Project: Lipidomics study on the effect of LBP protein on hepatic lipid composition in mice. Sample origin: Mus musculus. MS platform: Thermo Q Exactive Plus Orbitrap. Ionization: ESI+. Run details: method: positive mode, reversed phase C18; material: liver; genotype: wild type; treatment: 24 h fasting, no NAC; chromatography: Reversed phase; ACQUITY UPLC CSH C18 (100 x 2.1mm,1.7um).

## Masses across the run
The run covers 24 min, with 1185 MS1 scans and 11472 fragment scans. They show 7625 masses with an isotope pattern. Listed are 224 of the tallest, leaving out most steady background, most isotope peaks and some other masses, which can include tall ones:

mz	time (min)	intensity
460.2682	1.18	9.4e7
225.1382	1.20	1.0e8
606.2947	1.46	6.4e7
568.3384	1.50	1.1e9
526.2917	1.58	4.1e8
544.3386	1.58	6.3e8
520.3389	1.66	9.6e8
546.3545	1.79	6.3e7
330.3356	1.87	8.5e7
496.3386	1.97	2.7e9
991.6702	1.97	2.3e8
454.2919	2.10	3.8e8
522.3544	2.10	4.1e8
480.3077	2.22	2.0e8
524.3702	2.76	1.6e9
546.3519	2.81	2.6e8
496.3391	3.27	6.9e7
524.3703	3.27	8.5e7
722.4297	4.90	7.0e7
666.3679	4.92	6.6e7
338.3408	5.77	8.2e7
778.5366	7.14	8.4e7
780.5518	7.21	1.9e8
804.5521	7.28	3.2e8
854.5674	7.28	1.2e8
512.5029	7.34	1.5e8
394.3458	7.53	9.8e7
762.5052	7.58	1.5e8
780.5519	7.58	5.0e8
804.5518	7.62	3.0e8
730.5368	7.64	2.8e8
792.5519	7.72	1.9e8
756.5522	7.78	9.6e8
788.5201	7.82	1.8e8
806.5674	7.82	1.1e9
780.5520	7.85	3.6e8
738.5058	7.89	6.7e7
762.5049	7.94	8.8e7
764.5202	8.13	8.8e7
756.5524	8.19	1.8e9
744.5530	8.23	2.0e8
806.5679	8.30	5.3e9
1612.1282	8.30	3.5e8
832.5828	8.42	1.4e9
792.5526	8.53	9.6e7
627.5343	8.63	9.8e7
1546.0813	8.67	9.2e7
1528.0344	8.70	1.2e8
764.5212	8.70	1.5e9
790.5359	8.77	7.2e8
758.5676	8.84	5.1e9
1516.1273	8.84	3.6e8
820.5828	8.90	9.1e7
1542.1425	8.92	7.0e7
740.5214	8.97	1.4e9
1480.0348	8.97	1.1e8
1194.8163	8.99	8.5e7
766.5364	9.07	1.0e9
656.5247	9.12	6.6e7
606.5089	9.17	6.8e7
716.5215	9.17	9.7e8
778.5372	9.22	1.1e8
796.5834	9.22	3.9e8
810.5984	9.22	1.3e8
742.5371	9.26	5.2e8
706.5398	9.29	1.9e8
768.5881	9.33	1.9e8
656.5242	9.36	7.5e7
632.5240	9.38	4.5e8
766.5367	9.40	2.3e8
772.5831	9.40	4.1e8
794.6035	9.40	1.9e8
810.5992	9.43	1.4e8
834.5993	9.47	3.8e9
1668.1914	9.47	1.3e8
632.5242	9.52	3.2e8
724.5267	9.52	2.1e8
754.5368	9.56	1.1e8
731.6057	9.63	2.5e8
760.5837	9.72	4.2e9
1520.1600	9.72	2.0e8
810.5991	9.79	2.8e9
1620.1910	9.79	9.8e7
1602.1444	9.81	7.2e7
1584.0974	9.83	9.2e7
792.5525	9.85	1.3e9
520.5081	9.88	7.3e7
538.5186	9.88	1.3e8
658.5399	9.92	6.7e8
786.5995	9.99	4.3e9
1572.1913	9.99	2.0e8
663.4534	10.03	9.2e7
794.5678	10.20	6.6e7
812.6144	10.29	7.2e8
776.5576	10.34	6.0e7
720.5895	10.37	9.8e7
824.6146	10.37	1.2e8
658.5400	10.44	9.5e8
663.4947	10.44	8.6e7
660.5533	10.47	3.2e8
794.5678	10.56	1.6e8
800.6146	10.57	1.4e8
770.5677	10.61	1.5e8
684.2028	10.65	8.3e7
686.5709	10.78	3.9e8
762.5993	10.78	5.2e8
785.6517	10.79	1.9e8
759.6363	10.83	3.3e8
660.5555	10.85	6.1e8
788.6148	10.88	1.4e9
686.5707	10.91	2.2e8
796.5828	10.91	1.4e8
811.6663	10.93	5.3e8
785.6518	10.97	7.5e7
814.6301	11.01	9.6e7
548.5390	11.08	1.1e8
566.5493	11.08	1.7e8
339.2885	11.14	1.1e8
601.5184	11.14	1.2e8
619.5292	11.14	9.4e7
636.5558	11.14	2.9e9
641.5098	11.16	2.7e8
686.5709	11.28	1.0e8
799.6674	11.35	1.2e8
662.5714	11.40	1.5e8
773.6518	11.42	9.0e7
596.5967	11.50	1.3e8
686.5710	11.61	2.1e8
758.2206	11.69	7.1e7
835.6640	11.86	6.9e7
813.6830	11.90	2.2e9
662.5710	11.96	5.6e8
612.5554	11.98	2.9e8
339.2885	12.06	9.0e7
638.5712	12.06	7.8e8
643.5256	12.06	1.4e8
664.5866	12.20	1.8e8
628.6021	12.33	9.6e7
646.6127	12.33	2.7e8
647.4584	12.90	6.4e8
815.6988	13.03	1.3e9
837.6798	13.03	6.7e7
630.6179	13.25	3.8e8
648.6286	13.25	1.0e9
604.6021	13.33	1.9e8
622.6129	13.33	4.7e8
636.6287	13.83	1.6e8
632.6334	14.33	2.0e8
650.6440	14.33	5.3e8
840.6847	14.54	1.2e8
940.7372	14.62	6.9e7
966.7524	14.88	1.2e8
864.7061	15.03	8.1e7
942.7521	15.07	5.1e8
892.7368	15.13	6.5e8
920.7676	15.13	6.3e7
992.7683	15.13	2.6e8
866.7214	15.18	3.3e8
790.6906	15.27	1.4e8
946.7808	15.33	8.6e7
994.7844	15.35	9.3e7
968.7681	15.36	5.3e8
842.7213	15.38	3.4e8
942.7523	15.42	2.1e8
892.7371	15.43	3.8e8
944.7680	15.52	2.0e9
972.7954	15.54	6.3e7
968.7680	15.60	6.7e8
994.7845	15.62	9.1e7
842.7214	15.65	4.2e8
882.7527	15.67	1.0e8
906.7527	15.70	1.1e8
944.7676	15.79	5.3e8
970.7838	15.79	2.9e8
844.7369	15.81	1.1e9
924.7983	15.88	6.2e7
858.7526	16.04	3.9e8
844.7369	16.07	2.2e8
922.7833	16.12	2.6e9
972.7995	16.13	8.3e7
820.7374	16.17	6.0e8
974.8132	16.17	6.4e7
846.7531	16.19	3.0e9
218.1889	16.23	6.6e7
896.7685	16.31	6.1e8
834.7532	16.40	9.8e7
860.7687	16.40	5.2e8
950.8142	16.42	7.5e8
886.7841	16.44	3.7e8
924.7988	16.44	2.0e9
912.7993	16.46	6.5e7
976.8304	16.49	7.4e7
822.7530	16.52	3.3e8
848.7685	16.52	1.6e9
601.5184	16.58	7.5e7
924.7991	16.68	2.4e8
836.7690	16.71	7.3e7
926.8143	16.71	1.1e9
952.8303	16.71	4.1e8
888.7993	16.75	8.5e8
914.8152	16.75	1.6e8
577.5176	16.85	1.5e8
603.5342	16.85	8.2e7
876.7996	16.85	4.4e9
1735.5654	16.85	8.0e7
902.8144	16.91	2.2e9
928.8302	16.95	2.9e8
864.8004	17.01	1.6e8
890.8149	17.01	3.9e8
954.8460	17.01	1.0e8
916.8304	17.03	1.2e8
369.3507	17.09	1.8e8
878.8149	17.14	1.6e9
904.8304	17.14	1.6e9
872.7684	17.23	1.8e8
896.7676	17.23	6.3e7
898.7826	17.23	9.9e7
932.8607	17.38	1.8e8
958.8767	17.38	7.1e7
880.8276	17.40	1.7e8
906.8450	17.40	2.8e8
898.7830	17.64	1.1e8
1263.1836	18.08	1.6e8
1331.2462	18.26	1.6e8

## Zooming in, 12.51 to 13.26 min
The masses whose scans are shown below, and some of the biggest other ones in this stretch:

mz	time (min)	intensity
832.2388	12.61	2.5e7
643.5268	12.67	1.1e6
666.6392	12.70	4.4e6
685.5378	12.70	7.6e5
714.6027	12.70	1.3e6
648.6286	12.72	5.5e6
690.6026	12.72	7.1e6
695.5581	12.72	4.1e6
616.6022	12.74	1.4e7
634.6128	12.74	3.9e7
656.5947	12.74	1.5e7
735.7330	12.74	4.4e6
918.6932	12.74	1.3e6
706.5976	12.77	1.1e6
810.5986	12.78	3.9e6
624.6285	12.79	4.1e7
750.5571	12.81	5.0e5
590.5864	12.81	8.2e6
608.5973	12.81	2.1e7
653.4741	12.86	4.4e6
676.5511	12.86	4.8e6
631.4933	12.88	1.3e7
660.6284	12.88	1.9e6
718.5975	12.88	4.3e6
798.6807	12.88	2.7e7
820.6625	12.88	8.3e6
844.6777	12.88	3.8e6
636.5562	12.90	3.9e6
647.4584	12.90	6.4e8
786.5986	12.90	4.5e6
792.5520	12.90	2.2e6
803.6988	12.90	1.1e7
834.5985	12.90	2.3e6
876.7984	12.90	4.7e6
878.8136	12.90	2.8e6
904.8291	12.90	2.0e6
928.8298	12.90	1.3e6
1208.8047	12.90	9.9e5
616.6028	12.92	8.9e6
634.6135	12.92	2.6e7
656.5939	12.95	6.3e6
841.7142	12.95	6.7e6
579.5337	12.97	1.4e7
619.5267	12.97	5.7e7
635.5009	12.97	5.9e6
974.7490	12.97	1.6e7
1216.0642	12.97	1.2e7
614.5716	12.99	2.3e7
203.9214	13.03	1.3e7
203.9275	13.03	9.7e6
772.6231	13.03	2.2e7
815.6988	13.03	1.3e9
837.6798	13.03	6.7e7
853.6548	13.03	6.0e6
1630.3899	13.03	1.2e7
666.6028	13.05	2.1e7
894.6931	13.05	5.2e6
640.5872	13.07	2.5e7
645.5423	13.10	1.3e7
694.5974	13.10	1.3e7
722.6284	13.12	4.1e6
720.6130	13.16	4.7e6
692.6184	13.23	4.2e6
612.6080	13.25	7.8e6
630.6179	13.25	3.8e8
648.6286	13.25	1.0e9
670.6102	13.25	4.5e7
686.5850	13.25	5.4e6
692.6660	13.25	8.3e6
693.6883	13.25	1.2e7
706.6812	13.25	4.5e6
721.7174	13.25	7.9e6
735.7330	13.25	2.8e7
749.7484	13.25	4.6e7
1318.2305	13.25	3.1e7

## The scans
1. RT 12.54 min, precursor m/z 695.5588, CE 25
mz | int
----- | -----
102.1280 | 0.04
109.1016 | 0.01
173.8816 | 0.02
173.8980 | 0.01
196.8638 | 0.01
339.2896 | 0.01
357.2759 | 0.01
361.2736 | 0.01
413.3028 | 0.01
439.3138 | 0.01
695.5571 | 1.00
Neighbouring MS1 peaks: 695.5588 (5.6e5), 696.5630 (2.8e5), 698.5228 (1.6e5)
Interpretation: Tentative composition C43H76NaO5+. This scan alone may not settle the call.

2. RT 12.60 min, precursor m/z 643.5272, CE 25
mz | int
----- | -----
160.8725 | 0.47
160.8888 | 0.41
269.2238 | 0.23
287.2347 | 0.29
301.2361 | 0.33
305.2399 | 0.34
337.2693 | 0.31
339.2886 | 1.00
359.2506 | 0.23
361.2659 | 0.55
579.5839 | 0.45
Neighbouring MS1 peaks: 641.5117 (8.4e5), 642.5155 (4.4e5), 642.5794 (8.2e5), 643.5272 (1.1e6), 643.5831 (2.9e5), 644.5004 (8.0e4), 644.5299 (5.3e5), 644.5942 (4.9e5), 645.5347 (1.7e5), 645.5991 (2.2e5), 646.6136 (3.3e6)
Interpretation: Ion formula C39H72NaO5+; adduct and structure open. This scan alone may not settle the call.

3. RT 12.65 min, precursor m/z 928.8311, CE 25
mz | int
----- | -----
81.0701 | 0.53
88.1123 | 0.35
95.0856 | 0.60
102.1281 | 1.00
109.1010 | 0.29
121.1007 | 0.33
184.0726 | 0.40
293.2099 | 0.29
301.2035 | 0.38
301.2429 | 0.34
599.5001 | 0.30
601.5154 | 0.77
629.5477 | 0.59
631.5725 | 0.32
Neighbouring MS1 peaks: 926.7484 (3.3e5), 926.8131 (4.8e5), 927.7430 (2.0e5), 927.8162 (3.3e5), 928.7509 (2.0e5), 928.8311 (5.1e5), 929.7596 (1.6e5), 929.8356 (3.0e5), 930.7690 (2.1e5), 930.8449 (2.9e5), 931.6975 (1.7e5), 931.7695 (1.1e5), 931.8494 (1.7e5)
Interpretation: Level 4: C59H110NO6+.
Fragment ions:
  81.0701 C6H9+
  88.1123 C5H14N+
  95.0856 C7H11+
  102.1281 C6H16N+
  109.1010 C8H13+
  121.1007 C9H13+
  301.2035 C19H27NO2+•

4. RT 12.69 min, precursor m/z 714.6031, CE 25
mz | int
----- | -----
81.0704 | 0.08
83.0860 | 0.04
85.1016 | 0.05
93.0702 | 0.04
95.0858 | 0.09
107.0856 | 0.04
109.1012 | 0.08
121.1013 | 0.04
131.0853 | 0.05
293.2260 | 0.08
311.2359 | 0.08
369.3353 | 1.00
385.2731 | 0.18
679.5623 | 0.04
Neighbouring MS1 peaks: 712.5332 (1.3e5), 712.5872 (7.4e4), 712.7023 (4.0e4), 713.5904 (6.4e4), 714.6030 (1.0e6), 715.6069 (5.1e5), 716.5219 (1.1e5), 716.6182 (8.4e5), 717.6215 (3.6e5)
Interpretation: Fragments are those of a diacylglycerol. Mass fits DG 20:0_22:6, C45H76O5, as [M+NH4]+.
Fragment ions:
  81.0704 C6H9+
  83.0860 C6H11+
  85.1016 C6H13+
  93.0702 C7H9+
  95.0858 C7H11+
  107.0856 C8H11+
  109.1012 C8H13+
  121.1013 C9H13+
  131.0853 C10H11+
  293.2260 C22H29+
  385.2731 C25H37O3+

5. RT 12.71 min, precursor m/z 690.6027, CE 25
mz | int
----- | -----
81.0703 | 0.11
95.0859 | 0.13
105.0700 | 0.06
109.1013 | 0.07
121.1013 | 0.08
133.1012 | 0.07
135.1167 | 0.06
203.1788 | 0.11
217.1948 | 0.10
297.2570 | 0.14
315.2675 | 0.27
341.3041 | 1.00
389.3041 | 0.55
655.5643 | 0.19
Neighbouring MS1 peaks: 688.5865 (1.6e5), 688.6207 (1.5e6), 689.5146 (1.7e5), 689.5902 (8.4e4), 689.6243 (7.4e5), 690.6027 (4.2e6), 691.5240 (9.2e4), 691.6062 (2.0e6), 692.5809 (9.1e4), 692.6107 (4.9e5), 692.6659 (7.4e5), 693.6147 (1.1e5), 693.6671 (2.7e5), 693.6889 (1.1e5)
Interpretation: diacylglycerol; DG 18:0_22:4; C43H76O5; [M+NH4]+.
Fragment ions:
  81.0703 C6H9+
  95.0859 C7H11+
  105.0700 C8H9+
  109.1013 C8H13+
  121.1013 C9H13+
  133.1012 C10H13+
  135.1167 C10H15+
  217.1948 C16H25+
  297.2570 C22H33+
  315.2675 C22H35O+
  389.3041 C25H41O3+
  655.5643 C43H75O4+ (loss of H2O + NH3)

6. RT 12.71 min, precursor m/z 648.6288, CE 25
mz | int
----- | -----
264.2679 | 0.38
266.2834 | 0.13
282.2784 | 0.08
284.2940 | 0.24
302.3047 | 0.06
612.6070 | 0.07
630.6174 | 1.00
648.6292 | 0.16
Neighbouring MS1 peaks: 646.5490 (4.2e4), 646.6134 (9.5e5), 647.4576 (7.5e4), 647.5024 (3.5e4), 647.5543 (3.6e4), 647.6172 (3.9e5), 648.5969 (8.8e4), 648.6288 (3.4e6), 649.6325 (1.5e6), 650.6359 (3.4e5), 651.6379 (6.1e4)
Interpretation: [M+H]+ of Cer 18:1;O2/24:1, C42H81NO3 (rule-based lipid annotation). Double-bond positions are not determined.
Fragment ions:
  264.2679 C18H34N+
  282.2784 C18H36NO+
  302.3047 C18H40NO2+
  612.6070 C42H78NO+ (loss of 2 H2O)
  630.6174 C42H80NO2+ (loss of H2O)
  648.6292 C42H82NO3+ precursor

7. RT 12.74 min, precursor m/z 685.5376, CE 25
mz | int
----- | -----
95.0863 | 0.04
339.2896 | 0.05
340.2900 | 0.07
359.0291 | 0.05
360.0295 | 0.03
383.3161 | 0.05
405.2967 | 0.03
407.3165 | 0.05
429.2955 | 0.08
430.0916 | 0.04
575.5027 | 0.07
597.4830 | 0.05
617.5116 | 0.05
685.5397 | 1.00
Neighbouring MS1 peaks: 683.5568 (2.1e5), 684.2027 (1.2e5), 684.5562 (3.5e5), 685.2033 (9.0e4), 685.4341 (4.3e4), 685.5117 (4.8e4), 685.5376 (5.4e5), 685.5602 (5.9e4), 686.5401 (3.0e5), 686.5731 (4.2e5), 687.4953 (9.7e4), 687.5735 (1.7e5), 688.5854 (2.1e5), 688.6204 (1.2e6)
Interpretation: Ion formula C41H74NaO6+; adduct and structure open. This scan alone may not settle the call.

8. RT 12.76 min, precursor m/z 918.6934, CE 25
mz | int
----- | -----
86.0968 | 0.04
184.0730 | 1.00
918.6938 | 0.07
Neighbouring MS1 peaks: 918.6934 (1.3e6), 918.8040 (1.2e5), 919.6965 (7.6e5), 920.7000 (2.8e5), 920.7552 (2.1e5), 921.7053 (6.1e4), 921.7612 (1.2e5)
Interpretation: C54H97NO8P+; most likely C54H96NO8P as [M+H]+. No structure assigned.
Fragment ions:
  86.0968 C5H12N+
  184.0730 C5H15NO4P+
  918.6938 C54H97NO8P+ precursor

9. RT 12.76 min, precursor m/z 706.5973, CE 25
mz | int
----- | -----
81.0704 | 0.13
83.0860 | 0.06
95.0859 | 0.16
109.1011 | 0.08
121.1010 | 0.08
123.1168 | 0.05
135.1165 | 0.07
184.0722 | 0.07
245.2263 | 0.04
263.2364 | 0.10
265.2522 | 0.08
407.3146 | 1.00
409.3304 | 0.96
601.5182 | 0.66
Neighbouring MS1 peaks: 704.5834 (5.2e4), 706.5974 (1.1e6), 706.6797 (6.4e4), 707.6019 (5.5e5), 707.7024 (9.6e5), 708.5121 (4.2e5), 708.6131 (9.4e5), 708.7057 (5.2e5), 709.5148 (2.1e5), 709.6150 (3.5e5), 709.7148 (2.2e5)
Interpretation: Lipid: TG 40:3 (C43H76O6, [M+NH4]+).
Fragment ions:
  81.0704 C6H9+
  83.0860 C6H11+
  95.0859 C7H11+
  109.1011 C8H13+
  121.1010 C9H13+
  123.1168 C9H15+
  135.1165 C10H15+
  245.2263 C18H29+
  263.2364 C18H31O+
  265.2522 C18H33O+
  407.3146 C25H43O4+
  409.3304 C25H45O4+
  601.5182 C39H69O4+

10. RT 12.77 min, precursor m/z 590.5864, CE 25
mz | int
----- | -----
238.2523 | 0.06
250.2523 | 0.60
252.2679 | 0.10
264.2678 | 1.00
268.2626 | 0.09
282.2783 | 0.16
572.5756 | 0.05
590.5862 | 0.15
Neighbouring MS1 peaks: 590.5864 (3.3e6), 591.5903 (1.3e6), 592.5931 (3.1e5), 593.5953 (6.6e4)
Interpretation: Cer 39:1;O2, C39H77NO3, [M+H-H2O]+; ceramide by its class-specific fragments.
Fragment ions:
  238.2523 C16H32N+
  250.2523 C17H32N+
  572.5756 C39H74NO+ (loss of H2O)
  590.5862 C39H76NO2+ precursor

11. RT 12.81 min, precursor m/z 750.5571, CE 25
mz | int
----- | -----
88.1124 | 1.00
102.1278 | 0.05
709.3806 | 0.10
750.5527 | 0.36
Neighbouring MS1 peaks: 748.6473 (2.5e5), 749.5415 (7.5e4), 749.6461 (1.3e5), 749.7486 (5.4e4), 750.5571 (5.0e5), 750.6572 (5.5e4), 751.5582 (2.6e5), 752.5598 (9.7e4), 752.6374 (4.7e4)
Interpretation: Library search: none. Formula candidates: C47H77NO4P+ 0.13. Low-mass fragments fit 88.1124 C5H14N+.

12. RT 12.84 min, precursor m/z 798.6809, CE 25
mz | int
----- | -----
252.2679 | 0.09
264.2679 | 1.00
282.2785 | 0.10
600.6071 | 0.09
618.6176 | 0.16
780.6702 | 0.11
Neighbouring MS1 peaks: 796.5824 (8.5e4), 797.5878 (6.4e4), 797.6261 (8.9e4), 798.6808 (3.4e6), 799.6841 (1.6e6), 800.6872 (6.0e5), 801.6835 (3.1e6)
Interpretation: HexCer 18:1;O2/23:0, C47H91NO8, [M+H]+; hexosylceramide by its class-specific fragments. Double-bond positions are not determined.
Fragment ions:
  252.2679 C17H34N+
  264.2679 C18H34N+
  282.2785 C18H36NO+
  600.6071 C41H78NO+
  618.6176 C41H80NO2+
  780.6702 C47H90NO7+ (loss of H2O)

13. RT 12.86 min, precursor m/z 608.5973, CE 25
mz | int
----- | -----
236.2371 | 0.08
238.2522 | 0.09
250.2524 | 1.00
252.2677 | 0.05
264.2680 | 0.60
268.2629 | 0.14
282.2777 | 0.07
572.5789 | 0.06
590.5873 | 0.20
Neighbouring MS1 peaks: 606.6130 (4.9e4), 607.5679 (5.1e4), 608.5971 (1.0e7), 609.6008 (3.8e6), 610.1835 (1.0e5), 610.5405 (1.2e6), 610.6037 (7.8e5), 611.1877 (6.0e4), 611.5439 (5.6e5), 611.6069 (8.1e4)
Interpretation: Elutes with scan 10, and together they fit one molecule, C39H77NO3, as [M+H-H2O]+ there and [M+H]+ here. ceramide; Cer 39:1;O2; C39H77NO3; [M+H]+.
Fragment ions:
  236.2371 C16H30N+
  250.2524 C17H32N+
  264.2680 C18H34N+
  268.2629 C17H34NO+
  572.5789 C39H74NO+ (loss of 2 H2O)
  590.5873 C39H76NO2+ (loss of H2O)

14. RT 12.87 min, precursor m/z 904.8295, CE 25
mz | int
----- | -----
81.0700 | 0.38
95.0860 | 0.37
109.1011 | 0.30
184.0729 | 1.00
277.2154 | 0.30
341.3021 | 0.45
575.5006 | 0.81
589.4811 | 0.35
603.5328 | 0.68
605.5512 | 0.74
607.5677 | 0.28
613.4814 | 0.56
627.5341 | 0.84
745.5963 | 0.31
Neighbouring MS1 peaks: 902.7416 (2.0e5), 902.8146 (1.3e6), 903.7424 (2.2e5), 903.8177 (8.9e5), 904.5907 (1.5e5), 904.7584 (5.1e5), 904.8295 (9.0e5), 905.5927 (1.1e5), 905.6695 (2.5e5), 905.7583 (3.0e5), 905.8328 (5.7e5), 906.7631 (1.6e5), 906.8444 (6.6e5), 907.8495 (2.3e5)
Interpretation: The ion is best explained as C57H110NO6+.
Fragment ions:
  81.0700 C6H9+
  95.0860 C7H11+
  109.1011 C8H13+
  605.5512 C39H73O4+
  607.5677 C39H75O4+

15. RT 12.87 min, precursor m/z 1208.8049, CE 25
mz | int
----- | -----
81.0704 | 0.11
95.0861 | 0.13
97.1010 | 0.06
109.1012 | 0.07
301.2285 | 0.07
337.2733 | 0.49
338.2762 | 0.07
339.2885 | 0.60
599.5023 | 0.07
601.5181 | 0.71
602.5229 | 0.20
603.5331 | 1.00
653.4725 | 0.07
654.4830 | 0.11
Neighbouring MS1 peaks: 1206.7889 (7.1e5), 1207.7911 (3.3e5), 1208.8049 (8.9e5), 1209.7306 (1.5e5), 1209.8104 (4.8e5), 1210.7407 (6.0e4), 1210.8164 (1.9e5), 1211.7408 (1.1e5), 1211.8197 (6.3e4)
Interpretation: Tentative composition C63H120NO16P2+. Some main peaks are unassigned, so the spectrum may be mixed.

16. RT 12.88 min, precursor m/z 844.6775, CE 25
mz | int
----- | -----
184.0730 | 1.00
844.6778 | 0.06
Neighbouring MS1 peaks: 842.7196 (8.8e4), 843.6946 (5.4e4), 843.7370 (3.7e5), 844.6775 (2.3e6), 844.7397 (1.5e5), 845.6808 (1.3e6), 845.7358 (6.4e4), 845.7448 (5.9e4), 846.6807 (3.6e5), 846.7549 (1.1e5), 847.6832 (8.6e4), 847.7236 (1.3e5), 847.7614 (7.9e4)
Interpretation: C48H95NO8P+; most likely C48H94NO8P as [M+H]+. No structure assigned.
Fragment ions:
  184.0730 C5H15NO4P+
  844.6778 C48H95NO8P+ precursor

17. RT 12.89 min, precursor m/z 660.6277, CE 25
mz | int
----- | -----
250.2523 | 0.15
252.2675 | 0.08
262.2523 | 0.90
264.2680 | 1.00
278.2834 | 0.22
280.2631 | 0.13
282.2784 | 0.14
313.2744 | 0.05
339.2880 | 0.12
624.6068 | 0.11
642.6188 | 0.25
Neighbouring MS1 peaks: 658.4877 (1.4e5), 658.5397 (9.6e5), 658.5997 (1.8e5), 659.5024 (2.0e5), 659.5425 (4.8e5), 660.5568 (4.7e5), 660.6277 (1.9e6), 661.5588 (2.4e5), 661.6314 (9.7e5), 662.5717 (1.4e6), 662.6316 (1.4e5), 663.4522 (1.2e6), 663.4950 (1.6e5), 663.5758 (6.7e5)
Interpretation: [M+H]+ of Cer 43:3;O2, C43H81NO3 (rule-based lipid annotation). Sum composition; the individual chains are not resolved.
Fragment ions:
  250.2523 C17H32N+
  262.2523 C18H32N+
  264.2680 C18H34N+
  280.2631 C18H34NO+
  282.2784 C18H36NO+
  313.2744 C19H37O3+
  624.6068 C43H78NO+ (loss of 2 H2O)
  642.6188 C43H80NO2+ (loss of H2O)

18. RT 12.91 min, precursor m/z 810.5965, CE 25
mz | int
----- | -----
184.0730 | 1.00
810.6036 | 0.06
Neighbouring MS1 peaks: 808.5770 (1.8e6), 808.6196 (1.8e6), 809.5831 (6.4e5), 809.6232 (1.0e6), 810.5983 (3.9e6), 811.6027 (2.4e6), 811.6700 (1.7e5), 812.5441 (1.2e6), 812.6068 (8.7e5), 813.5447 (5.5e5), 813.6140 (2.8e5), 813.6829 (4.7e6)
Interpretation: C46H85NO8P+; most likely C46H84NO8P as [M+H]+. No structure assigned. Class: Glycerophospholipids.
Fragment ions:
  184.0730 C5H15NO4P+
  810.6036 C46H85NO8P+ precursor

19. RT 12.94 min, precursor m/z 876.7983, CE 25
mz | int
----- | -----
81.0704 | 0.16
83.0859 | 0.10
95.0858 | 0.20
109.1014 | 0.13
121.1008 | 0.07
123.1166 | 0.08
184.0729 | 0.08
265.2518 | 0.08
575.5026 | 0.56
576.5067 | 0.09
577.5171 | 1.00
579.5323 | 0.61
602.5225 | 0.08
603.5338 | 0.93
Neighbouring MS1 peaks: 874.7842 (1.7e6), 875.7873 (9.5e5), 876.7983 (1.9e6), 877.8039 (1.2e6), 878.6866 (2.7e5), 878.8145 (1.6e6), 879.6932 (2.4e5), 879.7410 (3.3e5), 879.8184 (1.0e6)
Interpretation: Lipid: TG 52:2 (C55H102O6, [M+NH4]+).
Fragment ions:
  81.0704 C6H9+
  83.0859 C6H11+
  95.0858 C7H11+
  109.1014 C8H13+
  121.1008 C9H13+
  123.1166 C9H15+
  575.5026 C37H67O4+
  603.5338 C39H71O4+

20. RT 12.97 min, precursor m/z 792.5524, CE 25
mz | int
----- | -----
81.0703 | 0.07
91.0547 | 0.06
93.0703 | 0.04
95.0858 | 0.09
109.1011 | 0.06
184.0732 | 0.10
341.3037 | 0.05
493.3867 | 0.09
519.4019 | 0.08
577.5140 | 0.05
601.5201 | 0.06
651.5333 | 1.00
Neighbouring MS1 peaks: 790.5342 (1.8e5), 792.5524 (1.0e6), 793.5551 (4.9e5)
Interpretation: Ion formula C45H79NO8P+; adduct and structure open.

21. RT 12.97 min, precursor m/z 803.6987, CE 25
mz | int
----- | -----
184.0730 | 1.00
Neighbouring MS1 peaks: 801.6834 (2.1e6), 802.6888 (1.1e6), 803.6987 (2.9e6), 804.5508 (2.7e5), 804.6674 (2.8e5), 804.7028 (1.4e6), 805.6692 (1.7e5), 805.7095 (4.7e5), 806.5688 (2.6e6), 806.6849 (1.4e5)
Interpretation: C46H96N2O6P+; most likely C46H95N2O6P as [M+H]+. No structure assigned. Class: Sphingolipids.
Fragment ions:
  184.0730 C5H15NO4P+

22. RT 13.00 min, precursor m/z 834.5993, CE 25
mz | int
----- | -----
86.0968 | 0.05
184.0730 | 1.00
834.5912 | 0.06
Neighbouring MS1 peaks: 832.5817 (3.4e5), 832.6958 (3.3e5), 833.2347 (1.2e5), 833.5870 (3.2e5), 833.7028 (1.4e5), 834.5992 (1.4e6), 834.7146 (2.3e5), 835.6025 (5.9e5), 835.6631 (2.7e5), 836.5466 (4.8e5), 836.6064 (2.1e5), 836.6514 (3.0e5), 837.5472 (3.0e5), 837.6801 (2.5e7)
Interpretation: Fragments are those of a phosphatidylcholine. Mass fits PC 40:6, C48H84NO8P, as [M+H]+.
Fragment ions:
  86.0968 C5H12N+
  184.0730 C5H15NO4P+

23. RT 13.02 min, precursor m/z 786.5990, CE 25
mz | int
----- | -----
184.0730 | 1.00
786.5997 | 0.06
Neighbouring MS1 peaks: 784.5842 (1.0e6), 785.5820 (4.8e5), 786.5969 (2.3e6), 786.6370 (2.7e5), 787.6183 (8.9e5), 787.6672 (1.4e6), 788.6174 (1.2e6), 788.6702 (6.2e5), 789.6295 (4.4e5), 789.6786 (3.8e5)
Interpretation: Ion formula C44H85NO8P+; adduct and structure open.
Fragment ions:
  184.0730 C5H15NO4P+
  786.5997 C44H85NO8P+ precursor

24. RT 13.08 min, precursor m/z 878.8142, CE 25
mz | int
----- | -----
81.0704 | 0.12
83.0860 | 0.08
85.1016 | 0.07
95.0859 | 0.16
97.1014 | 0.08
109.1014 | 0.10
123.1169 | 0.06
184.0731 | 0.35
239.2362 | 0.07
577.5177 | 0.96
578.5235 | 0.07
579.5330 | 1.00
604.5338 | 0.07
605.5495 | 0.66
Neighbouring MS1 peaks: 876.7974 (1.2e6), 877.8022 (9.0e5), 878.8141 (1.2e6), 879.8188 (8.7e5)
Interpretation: [M+NH4]+ of TG 52:1, C55H104O6 (rule-based lipid annotation). Sum composition; the individual chains are not resolved.
Fragment ions:
  81.0704 C6H9+
  83.0860 C6H11+
  85.1016 C6H13+
  95.0859 C7H11+
  97.1014 C7H13+
  109.1014 C8H13+
  123.1169 C9H15+
  577.5177 C37H69O4+
  605.5495 C39H73O4+

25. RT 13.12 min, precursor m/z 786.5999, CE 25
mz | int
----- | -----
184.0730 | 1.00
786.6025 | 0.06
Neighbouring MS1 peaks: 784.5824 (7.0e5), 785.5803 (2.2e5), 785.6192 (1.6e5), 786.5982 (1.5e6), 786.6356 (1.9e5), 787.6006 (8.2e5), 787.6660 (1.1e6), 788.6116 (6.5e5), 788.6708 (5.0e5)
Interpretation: Ion formula C44H85NO8P+; adduct and structure open.
Fragment ions:
  184.0730 C5H15NO4P+
  786.6025 C44H85NO8P+ precursor

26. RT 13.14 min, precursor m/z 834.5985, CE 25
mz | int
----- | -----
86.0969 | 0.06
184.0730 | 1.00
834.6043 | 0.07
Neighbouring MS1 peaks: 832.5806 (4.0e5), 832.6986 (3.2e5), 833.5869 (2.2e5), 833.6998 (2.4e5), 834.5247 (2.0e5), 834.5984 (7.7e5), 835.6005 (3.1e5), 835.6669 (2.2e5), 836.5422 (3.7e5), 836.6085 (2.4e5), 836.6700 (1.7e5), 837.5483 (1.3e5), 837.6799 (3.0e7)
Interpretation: PC 40:6, C48H84NO8P, [M+H]+; phosphatidylcholine by its class-specific fragments. Sum composition; the individual chains are not resolved.
Fragment ions:
  86.0969 C5H12N+
  184.0730 C5H15NO4P+
  834.6043 C48H85NO8P+ precursor

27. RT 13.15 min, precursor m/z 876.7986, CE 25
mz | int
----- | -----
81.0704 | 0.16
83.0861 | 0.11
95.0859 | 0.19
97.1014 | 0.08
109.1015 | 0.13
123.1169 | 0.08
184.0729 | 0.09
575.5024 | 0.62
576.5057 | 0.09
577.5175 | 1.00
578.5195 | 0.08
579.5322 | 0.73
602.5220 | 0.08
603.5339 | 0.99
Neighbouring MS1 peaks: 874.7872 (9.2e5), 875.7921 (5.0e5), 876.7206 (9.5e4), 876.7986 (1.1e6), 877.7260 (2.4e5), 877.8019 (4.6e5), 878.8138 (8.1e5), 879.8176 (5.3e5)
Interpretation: Level 3: TG 52:2 | C55H102O6 | [M+NH4]+. Sum composition; the individual chains are not resolved.
Fragment ions:
  81.0704 C6H9+
  83.0861 C6H11+
  95.0859 C7H11+
  97.1014 C7H13+
  109.1015 C8H13+
  123.1169 C9H15+
  575.5024 C37H67O4+
  603.5339 C39H71O4+

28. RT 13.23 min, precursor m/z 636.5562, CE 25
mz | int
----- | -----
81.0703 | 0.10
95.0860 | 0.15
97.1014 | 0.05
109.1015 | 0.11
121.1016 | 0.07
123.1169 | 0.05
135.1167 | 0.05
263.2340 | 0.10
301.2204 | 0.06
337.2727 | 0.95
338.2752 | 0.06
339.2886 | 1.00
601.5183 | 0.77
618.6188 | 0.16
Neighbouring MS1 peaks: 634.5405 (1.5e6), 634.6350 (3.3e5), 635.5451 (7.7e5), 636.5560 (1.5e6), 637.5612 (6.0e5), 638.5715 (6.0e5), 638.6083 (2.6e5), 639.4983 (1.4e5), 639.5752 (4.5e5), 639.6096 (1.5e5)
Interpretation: [M+NH4]+ of DG 18:1_18:2, C39H70O5 (rule-based lipid annotation).
Fragment ions:
  81.0703 C6H9+
  95.0860 C7H11+
  97.1014 C7H13+
  109.1015 C8H13+
  121.1016 C9H13+
  123.1169 C9H15+
  135.1167 C10H15+
  339.2886 C21H39O3+
  601.5183 C39H69O4+ (loss of H2O + NH3)

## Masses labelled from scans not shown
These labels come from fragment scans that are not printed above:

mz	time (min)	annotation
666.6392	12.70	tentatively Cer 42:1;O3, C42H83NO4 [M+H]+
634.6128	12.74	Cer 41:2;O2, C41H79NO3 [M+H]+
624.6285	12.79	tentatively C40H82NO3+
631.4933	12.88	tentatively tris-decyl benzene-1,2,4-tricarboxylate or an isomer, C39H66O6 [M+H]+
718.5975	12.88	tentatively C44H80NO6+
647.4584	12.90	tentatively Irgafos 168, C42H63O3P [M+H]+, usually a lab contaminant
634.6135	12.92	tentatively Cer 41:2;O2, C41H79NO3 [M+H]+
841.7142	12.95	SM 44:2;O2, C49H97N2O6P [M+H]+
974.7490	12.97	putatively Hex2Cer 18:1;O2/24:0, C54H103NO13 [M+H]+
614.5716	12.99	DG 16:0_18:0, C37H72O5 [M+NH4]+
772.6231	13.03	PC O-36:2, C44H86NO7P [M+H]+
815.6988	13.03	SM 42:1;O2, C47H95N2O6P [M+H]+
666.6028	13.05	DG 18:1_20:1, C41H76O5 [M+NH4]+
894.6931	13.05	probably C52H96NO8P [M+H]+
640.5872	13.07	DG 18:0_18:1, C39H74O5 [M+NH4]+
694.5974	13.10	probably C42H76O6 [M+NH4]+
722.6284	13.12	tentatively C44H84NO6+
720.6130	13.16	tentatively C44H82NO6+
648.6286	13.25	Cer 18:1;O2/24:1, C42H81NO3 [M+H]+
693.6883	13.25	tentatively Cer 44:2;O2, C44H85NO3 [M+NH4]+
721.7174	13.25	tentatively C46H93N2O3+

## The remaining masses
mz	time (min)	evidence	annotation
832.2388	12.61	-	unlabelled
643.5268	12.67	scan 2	probably C39H72NaO5+
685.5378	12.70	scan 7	probably C41H74NaO6+
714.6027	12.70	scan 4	DG 20:0_22:6, C45H76O5 [M+NH4]+
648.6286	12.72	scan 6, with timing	Cer 18:1;O2/24:1, C42H81NO3 [M+H]+, though it may just be [M+H-H2O]+ of the molecule that gives 666.6392 (tentatively Cer 42:1;O3)
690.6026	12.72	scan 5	DG 18:0_22:4, C43H76O5 [M+NH4]+
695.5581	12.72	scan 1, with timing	probably [M+Na]+ of the molecule that gives 690.6026 (DG 18:0_22:4)
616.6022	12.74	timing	probably [M+H-H2O]+ of the molecule that gives 634.6128 (Cer 41:2;O2)
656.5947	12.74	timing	probably [M+Na]+ of the molecule that gives 634.6128 (Cer 41:2;O2)
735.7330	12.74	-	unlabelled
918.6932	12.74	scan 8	probably C54H96NO8P [M+H]+
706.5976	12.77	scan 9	TG 40:3, C43H76O6 [M+NH4]+
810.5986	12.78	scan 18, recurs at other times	probably C46H84NO8P [M+H]+ (perhaps background, or a peak's tail)
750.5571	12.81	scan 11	unlabelled
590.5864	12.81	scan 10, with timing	probably [M+H-H2O]+ of the molecule that gives 608.5973 (Cer 39:1;O2)
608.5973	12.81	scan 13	Cer 39:1;O2, C39H77NO3 [M+H]+
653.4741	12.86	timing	probably [M+Na]+ of the molecule that gives 631.4933 (tentatively tris-decyl benzene-1,2,4-tricarboxylate or an isomer)
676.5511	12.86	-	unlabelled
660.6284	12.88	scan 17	Cer 43:3;O2, C43H81NO3 [M+H]+
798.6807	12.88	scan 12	HexCer 18:1;O2/23:0, C47H91NO8 [M+H]+
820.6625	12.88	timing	probably [M+Na]+ of the molecule that gives 798.6807 (HexCer 18:1;O2/23:0)
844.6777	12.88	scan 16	probably C48H94NO8P [M+H]+
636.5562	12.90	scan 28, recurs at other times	DG 18:1_18:2, C39H70O5 [M+NH4]+ (perhaps background, or a peak's tail)
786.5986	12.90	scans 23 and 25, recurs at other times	C44H85NO8P+ (perhaps background, or a peak's tail)
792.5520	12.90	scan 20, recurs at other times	probably C45H79NO8P+ (perhaps background, or a peak's tail)
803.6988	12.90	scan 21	probably C46H95N2O6P [M+H]+
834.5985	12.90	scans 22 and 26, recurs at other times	PC 40:6, C48H84NO8P [M+H]+ (perhaps background, or a peak's tail)
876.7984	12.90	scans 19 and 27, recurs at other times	TG 52:2, C55H102O6 [M+NH4]+ (perhaps background, or a peak's tail)
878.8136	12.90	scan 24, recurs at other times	TG 52:1, C55H104O6 [M+NH4]+ (perhaps background, or a peak's tail)
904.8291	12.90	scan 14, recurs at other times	C57H110NO6+ (perhaps background, or a peak's tail)
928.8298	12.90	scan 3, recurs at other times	C59H110NO6+ (perhaps background, or a peak's tail)
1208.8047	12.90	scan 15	tentatively C63H120NO16P2+ (the spectrum may be mixed)
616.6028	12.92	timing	probably [M+H-H2O]+ of the molecule that gives 634.6135 (tentatively Cer 41:2;O2)
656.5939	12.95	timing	probably [M+Na]+ of the molecule that gives 634.6135 (tentatively Cer 41:2;O2)
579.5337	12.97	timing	probably [M+H-H2O]+ of the molecule that gives 614.5716 (DG 16:0_18:0)
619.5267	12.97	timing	probably [M+Na]+ of the molecule that gives 614.5716 (DG 16:0_18:0)
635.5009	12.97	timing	probably [M+K]+ of the molecule that gives 614.5716 (DG 16:0_18:0)
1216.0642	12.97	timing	probably [2M+Na]+ of the molecule that gives 614.5716 (DG 16:0_18:0)
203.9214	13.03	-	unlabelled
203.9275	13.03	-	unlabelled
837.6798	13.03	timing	probably [M+Na]+ of the molecule that gives 815.6988 (SM 42:1;O2)
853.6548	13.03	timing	probably [M+K]+ of the molecule that gives 815.6988 (SM 42:1;O2)
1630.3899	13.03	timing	probably [2M+H]+ of the molecule that gives 815.6988 (SM 42:1;O2)
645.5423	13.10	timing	probably [M+Na]+ of the molecule that gives 640.5872 (DG 18:0_18:1)
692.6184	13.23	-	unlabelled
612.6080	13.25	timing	probably [M+H-2H2O]+ of the molecule that gives 648.6286 (Cer 18:1;O2/24:1)
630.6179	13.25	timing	probably [M+H-H2O]+ of the molecule that gives 648.6286 (Cer 18:1;O2/24:1)
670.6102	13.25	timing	probably [M+Na]+ of the molecule that gives 648.6286 (Cer 18:1;O2/24:1)
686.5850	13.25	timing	probably [M+K]+ of the molecule that gives 648.6286 (Cer 18:1;O2/24:1)
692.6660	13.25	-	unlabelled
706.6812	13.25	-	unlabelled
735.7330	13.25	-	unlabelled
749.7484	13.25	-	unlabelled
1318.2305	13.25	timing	probably [2M+Na]+ of the molecule that gives 648.6286 (Cer 18:1;O2/24:1)

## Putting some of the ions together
- At 12.72 min, 2 masses probably come from one molecule, DG 18:0_22:4 (C43H76O5): 690.6026 [M+NH4]+ and 695.5581 [M+Na]+.
- At 12.74 min, 3 masses probably come from one molecule, Cer 41:2;O2 (C41H79NO3): 634.6128 [M+H]+, 656.5947 [M+Na]+ and 616.6022 [M+H-H2O]+.
- At 12.81 min, 2 masses probably come from one molecule, Cer 39:1;O2 (C39H77NO3): 608.5973 [M+H]+ and 590.5864 [M+H-H2O]+.
- At 12.88 min, 2 masses probably come from one molecule, HexCer 18:1;O2/23:0 (C47H91NO8): 798.6807 [M+H]+ and 820.6625 [M+Na]+.
- At 12.88 min, 2 masses probably come from one molecule, tentatively tris-decyl benzene-1,2,4-tricarboxylate or an isomer (C39H66O6): 631.4933 [M+H]+ and 653.4741 [M+Na]+.
- At 12.92 min, 3 masses probably come from one molecule, tentatively Cer 41:2;O2 (C41H79NO3): 634.6135 [M+H]+, 656.5939 [M+Na]+ and 616.6028 [M+H-H2O]+.
- At 12.99 min, 5 masses probably come from one molecule, DG 16:0_18:0 (C37H72O5): 614.5716 [M+NH4]+, 619.5267 [M+Na]+, 635.5009 [M+K]+, 579.5337 [M+H-H2O]+ and 1216.0642 [2M+Na]+.
- At 13.03 min, 4 masses probably come from one molecule, SM 42:1;O2 (C47H95N2O6P): 815.6988 [M+H]+, 837.6798 [M+Na]+, 853.6548 [M+K]+ and 1630.3899 [2M+H]+.
- At 13.07 min, 2 masses probably come from one molecule, DG 18:0_18:1 (C39H74O5): 640.5872 [M+NH4]+ and 645.5423 [M+Na]+.
- At 13.25 min, 6 masses probably come from one molecule, Cer 18:1;O2/24:1 (C42H81NO3): 648.6286 [M+H]+, 670.6102 [M+Na]+, 686.5850 [M+K]+, 630.6179 [M+H-H2O]+, 612.6080 [M+H-2H2O]+ and 1318.2305 [2M+Na]+.